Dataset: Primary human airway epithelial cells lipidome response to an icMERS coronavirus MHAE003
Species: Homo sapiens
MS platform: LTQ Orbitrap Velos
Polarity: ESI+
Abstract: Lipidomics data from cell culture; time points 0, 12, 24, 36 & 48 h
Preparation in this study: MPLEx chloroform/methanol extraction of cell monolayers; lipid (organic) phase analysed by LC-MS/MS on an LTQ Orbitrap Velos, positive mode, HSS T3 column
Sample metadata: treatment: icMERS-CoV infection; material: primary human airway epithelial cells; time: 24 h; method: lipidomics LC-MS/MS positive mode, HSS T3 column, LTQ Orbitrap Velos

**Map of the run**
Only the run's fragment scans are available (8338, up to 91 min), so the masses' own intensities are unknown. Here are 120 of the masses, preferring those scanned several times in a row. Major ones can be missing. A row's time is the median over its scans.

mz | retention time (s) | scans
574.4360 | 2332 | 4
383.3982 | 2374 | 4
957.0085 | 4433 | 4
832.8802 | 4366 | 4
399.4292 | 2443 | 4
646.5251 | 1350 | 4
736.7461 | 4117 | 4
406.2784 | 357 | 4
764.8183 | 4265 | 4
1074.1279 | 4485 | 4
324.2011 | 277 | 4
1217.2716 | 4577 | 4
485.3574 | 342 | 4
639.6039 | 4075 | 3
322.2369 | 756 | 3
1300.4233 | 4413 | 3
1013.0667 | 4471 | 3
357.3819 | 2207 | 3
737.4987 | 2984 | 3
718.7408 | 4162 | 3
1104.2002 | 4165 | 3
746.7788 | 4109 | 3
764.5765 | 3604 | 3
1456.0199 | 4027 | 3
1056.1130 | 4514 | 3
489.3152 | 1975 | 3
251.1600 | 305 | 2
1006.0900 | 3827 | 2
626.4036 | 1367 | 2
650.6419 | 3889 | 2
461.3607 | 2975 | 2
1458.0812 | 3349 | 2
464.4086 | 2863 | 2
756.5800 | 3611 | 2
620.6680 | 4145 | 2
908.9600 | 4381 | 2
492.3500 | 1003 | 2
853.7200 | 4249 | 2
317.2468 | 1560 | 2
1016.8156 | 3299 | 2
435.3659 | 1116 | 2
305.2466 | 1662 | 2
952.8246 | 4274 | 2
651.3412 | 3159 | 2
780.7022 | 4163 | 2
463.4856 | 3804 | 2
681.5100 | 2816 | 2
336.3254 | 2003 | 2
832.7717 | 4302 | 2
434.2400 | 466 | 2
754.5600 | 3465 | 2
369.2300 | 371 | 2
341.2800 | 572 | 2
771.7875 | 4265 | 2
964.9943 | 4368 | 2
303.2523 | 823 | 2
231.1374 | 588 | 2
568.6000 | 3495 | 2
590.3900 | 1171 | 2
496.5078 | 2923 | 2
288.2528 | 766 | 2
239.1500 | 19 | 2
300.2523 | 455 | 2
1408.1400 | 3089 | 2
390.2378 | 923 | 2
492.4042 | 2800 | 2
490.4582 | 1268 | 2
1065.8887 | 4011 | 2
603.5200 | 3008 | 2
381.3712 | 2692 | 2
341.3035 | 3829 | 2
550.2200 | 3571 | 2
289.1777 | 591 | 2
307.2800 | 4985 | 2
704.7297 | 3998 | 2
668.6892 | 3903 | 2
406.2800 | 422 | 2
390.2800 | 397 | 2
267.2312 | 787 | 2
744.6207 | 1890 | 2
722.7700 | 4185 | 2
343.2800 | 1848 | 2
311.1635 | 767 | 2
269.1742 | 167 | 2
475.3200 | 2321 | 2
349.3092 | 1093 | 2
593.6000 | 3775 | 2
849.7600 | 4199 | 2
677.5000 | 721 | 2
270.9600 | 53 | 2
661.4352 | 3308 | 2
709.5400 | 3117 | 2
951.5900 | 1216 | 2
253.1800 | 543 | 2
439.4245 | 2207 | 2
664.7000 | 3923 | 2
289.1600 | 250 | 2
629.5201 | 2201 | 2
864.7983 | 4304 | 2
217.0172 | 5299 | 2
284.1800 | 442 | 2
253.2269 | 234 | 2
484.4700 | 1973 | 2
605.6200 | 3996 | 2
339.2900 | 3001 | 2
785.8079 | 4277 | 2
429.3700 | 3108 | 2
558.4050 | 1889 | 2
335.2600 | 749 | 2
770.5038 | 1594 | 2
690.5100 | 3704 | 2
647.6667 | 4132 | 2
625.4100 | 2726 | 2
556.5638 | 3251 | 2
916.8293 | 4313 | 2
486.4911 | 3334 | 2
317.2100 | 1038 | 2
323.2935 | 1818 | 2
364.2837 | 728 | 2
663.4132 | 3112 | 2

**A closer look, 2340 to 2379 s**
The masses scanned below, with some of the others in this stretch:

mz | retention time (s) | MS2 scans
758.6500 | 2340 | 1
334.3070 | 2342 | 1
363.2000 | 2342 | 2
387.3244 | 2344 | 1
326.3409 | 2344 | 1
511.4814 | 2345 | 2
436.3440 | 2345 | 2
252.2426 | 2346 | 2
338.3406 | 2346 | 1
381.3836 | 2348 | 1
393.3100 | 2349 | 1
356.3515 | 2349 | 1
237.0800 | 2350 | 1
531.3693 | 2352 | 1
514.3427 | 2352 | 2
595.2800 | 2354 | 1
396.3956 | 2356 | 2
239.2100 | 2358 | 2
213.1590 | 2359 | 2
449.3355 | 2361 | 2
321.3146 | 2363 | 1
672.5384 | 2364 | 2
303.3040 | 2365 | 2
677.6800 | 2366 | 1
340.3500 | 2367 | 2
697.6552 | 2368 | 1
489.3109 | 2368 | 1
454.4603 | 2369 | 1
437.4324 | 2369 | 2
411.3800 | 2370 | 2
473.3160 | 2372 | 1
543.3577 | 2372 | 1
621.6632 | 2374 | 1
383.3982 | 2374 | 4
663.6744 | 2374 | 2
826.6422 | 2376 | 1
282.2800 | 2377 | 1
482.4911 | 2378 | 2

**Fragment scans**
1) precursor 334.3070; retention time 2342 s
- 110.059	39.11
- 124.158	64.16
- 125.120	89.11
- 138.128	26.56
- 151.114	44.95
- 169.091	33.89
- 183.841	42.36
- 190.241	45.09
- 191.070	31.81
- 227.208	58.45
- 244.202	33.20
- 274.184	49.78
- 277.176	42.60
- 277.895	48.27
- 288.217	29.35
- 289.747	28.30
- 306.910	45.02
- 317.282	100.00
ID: Tentative composition C22H40NO+. A better scan would help confirm this. Some main peaks are unassigned, so the spectrum may be mixed.

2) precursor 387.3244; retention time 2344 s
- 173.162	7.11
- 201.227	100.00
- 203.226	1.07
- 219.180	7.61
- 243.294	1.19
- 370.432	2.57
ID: Tentative composition C24H44NaO2+. This ion alone may not settle the call. Some main peaks are unassigned, so the spectrum may be mixed.

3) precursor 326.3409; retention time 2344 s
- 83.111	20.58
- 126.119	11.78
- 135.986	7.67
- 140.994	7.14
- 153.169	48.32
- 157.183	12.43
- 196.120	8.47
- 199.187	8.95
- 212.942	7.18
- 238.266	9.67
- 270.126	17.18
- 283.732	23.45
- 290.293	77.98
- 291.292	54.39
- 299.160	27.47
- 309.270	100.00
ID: Tentative composition C21H44NO+. A better scan would help confirm this. Some main peaks are unassigned, so the spectrum may be mixed.

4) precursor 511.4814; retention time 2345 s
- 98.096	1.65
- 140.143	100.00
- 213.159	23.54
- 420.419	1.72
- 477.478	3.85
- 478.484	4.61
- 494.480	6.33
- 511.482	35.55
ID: Tentative composition C31H63N2O3+. Estimated probability 0.57.
Peaks:
  511.482 = C31H63N2O3+ (precursor)
  213.159 = C11H21N2O2+
  140.143 = C9H18N+

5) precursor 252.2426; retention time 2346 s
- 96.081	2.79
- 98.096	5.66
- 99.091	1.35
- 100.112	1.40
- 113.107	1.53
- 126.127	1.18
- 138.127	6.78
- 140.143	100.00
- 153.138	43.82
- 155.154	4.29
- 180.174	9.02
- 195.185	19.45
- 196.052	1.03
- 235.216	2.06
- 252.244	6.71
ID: Ion C15H30N3+, likely [M+H]+ of C15H29N3; structure open. Estimated probability 0.98.
Peaks:
  252.244 = C15H30N3+ (precursor)
  195.185 = C12H23N2+ (C3H7N lost)
  180.174 = C12H22N+ (C3H8N2 lost)
  155.154 = C9H19N2+ (C6H11N lost)
  153.138 = C9H17N2+ (C6H13N lost)
  140.143 = C9H18N+
  138.127 = C9H16N+
  98.096 = C6H12N+

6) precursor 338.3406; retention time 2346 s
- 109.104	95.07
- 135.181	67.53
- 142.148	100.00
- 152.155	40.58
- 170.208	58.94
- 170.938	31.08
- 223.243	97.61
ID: Tentative composition C22H44NO+. Some main peaks are unassigned, so the spectrum may be mixed.

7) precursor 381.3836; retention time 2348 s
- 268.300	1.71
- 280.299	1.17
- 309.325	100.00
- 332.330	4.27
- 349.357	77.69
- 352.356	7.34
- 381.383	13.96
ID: Tentative composition C24H49N2O+. A better scan would help confirm this. Estimated probability 0.70.
Peaks:
  381.383 = C24H49N2O+ (precursor)
  352.356 = C23H46NO+ (CH3N lost)
  349.357 = C23H45N2+ (CH4O lost)
  332.330 = C23H42N+
  309.325 = C20H41N2+ (C4H8O lost)

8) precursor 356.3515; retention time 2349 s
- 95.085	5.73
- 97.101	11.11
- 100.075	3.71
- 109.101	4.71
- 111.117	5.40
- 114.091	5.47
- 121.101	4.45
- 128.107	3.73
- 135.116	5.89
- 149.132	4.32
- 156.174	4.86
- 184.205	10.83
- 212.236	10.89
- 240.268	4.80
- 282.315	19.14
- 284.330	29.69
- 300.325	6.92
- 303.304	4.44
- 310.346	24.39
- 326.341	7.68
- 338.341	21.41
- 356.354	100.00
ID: Ion C22H46NO2+, likely [M+H]+ of C22H45NO2; structure open. Estimated probability 0.94.
Peaks:
  356.354 = C22H46NO2+ (precursor)
  338.341 = C22H44NO+ (H2O lost)
  326.341 = C21H44NO+ (CH2O lost)
  310.346 = C21H44N+ (CH2O2 lost)
  303.304 = C22H39+ (2 H2O + NH3 lost)
  300.325 = C19H42NO+ (C3H4O lost)
  284.330 = C19H42N+ (C3H4O2 lost)
  282.315 = C19H40N+ (C3H6O2 lost)
  240.268 = C16H34N+
  212.236 = C14H30N+
  184.205 = C12H26N+
  156.174 = C10H22N+
  149.132 = C11H17+
  135.116 = C10H15+
  128.107 = C7H14NO+
  121.101 = C9H13+
  114.091 = C6H12NO+
  111.117 = C8H15+
  109.101 = C8H13+
  100.075 = C5H10NO+
  97.101 = C7H13+
  95.085 = C7H11+

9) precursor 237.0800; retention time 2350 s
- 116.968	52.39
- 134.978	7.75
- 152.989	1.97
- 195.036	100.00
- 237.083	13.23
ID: Reads as inorganic or metal-containing ion. Estimated probability 0.93.

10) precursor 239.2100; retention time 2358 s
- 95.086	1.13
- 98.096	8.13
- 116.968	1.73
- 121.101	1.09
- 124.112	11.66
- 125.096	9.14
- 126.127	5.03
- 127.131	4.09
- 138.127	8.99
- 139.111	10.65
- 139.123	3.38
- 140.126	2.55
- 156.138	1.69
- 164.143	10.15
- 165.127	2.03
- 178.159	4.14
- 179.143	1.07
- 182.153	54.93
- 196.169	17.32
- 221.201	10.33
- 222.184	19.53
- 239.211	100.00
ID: The ion is C14H27N2O+. Estimated probability 0.95.
Peaks:
  239.211 = C14H27N2O+ (precursor)
  222.184 = C14H24NO+ (NH3 lost)
  221.201 = C14H25N2+ (H2O lost)
  196.169 = C12H22NO+ (C2H5N lost)
  182.153 = C11H20NO+ (C3H7N lost)
  178.159 = C12H20N+ (C2H7NO lost)
  164.143 = C11H18N+ (C3H9NO lost)
  139.123 = C8H15N2+
  139.111 = C9H15O+
  138.127 = C9H16N+
  126.127 = C8H16N+
  125.096 = C8H13O+
  124.112 = C8H14N+
  98.096 = C6H12N+

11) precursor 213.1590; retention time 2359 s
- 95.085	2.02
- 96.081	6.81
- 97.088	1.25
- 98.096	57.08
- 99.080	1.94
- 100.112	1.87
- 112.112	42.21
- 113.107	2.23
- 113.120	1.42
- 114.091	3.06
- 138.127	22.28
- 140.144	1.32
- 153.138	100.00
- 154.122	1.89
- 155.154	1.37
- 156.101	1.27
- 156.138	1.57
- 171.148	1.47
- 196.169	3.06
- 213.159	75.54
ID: Ion C11H21N2O2+, likely [M+H]+ of C11H20N2O2; structure open. Estimated probability 0.90.
Peaks:
  213.159 = C11H21N2O2+ (precursor)
  153.138 = C9H17N2+ (C2H4O2 lost)
  138.127 = C9H16N+ (C2H5NO2 lost)
  112.112 = C7H14N+
  98.096 = C6H12N+
  96.081 = C6H10N+

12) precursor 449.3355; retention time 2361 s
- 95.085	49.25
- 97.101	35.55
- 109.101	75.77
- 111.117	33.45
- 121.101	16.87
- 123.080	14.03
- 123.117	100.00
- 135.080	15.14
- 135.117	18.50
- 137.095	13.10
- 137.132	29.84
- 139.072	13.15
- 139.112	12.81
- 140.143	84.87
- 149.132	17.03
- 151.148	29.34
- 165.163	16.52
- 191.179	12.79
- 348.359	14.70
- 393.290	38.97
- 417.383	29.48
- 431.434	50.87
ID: Ranked ion formulas (unconfirmed): C26H45N2O4+ 0.41. Small ions: 165.163 C12H21+, 151.148 C11H19+, 149.132 C11H17+, 140.143 C9H18N+, 137.132 C10H17+, 135.117 C10H15+, 123.117 C9H15+, 121.101 C9H13+, 111.117 C8H15+, 109.101 C8H13+, 97.101 C7H13+, 95.085 C7H11+.

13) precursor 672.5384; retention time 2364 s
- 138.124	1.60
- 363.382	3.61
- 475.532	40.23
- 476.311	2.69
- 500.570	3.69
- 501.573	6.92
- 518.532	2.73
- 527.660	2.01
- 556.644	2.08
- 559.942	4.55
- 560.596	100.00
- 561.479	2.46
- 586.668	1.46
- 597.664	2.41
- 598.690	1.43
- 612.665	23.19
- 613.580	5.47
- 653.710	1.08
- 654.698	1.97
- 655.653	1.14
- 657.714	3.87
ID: Reads as inorganic or metal-containing ion. A better scan would help confirm this. Estimated probability 0.78.

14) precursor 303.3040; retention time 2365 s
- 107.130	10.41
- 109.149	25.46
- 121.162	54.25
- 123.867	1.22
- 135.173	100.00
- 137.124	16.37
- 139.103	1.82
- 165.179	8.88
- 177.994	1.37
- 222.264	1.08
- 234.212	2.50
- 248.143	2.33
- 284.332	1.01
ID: The ion is C22H39+. A better scan would help confirm this. Some main peaks are unassigned, so the spectrum may be mixed.

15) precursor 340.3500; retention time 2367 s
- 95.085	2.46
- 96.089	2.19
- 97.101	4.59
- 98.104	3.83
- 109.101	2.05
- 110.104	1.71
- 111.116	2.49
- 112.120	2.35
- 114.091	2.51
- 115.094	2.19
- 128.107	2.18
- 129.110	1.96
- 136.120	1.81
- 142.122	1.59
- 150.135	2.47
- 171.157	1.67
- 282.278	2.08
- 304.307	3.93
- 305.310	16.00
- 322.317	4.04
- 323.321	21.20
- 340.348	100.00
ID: Small ions: 111.116 C8H15+, 109.101 C8H13+, 97.101 C7H13+, 95.085 C7H11+.

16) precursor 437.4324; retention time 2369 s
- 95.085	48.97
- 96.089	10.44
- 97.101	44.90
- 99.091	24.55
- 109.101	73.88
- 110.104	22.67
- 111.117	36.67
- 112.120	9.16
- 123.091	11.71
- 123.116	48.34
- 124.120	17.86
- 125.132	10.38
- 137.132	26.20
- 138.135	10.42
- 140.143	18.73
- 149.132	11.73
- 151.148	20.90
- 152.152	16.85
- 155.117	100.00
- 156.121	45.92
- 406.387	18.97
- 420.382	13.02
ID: Ion C29H57O2+, likely [M+H]+ of C29H56O2; structure open. A better scan would help confirm this. Estimated probability 0.80.
Peaks:
  151.148 = C11H19+
  149.132 = C11H17+
  137.132 = C10H17+
  125.132 = C9H17+
  123.116 = C9H15+
  111.117 = C8H15+
  109.101 = C8H13+
  97.101 = C7H13+
  95.085 = C7H11+

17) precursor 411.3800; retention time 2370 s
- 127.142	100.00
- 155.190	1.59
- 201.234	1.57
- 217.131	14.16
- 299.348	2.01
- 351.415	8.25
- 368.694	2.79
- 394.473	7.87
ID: Tentative composition C26H51O3+. A better scan would help confirm this. Some main peaks are unassigned, so the spectrum may be mixed.

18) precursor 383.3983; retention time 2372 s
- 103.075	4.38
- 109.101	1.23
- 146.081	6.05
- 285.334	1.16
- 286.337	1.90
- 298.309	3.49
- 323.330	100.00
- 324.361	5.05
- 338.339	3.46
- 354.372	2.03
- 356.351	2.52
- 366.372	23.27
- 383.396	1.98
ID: Ion C24H51N2O+, likely [M+H]+ of C24H50N2O; structure open. Estimated probability 0.92.
Peaks:
  383.396 = C24H51N2O+ (precursor)
  366.372 = C24H48NO+ (NH3 lost)
  324.361 = C22H46N+ (C2H5NO lost)
  323.330 = C22H43O+ (C2H8N2 lost)

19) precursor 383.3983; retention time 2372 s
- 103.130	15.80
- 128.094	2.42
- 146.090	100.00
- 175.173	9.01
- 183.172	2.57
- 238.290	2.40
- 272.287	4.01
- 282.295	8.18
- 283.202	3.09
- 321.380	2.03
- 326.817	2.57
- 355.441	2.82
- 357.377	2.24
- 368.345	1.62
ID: The ion is C24H51N2O+. A better scan would help confirm this. Some main peaks are unassigned, so the spectrum may be mixed.

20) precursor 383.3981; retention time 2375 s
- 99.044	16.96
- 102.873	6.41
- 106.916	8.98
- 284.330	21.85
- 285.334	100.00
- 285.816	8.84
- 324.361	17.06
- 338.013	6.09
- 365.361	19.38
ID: The ion is C24H51N2O+. A better scan would help confirm this.

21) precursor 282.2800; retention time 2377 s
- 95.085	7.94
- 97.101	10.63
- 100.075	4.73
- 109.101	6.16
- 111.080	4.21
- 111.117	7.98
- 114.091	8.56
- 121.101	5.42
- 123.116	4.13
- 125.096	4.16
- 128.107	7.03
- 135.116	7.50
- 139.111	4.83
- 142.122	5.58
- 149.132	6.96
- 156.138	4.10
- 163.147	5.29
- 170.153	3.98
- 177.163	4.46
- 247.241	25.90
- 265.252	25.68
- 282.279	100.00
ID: FA 18:1 amide, C18H35NO, [M+H]+ (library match). Double-bond position and branching are not determined.
Peaks:
  282.279 = C18H36NO+ (precursor)
  265.252 = C18H33O+ (NH3 lost)
  247.241 = C18H31+ (H2O + NH3 lost)
  170.153 = C10H20NO+
  156.138 = C9H18NO+
  149.132 = C11H17+
  142.122 = C8H16NO+
  139.111 = C9H15O+
  135.116 = C10H15+
  128.107 = C7H14NO+
  125.096 = C8H13O+
  123.116 = C9H15+
  121.101 = C9H13+
  114.091 = C6H12NO+
  111.117 = C8H15+
  111.080 = C7H11O+
  109.101 = C8H13+
  100.075 = C5H10NO+
  97.101 = C7H13+
  95.085 = C7H11+

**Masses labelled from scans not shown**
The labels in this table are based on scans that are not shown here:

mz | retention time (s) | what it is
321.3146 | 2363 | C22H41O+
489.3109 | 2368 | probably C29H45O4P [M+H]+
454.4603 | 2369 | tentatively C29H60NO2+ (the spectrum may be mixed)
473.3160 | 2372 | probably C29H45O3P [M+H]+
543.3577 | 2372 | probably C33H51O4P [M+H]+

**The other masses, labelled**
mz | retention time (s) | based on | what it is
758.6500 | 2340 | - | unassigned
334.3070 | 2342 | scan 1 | tentatively C22H40NO+ (the spectrum may be mixed)
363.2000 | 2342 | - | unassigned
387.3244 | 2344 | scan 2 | tentatively C24H44NaO2+ (the spectrum may be mixed)
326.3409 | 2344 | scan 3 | tentatively C21H44NO+ (the spectrum may be mixed)
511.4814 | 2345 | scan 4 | tentatively C31H63N2O3+
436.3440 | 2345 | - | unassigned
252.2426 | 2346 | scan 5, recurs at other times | probably C15H29N3 [M+H]+ (perhaps background, or a peak's tail)
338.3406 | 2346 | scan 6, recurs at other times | tentatively C22H44NO+ (the spectrum may be mixed) (perhaps background, or a peak's tail)
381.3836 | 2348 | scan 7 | tentatively C24H49N2O+
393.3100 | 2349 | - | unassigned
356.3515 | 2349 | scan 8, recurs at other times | probably C22H45NO2 [M+H]+ (perhaps background, or a peak's tail)
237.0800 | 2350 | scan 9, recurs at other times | probably an inorganic or metal-containing ion (perhaps background, or a peak's tail)
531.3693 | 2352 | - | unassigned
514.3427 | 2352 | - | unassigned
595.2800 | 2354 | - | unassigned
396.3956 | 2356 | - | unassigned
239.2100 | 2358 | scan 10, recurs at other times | C14H27N2O+ (perhaps background, or a peak's tail)
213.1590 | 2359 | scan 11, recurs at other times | probably C11H20N2O2 [M+H]+ (perhaps background, or a peak's tail)
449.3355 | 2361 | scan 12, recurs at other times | unassigned (perhaps background, or a peak's tail)
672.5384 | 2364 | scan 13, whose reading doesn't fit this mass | unassigned
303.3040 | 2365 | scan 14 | probably C22H39+ (the spectrum may be mixed)
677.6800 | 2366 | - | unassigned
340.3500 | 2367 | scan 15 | unassigned
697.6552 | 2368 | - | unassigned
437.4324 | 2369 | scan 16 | probably C29H56O2 [M+H]+
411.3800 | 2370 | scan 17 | tentatively C26H51O3+ (the spectrum may be mixed)
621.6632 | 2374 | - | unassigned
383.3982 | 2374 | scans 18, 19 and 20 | probably C24H50N2O [M+H]+
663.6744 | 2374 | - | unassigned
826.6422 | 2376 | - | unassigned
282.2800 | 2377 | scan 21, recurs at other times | putatively FA 18:1 amide, C18H35NO [M+H]+, usually a lab contaminant (perhaps background, or a peak's tail)
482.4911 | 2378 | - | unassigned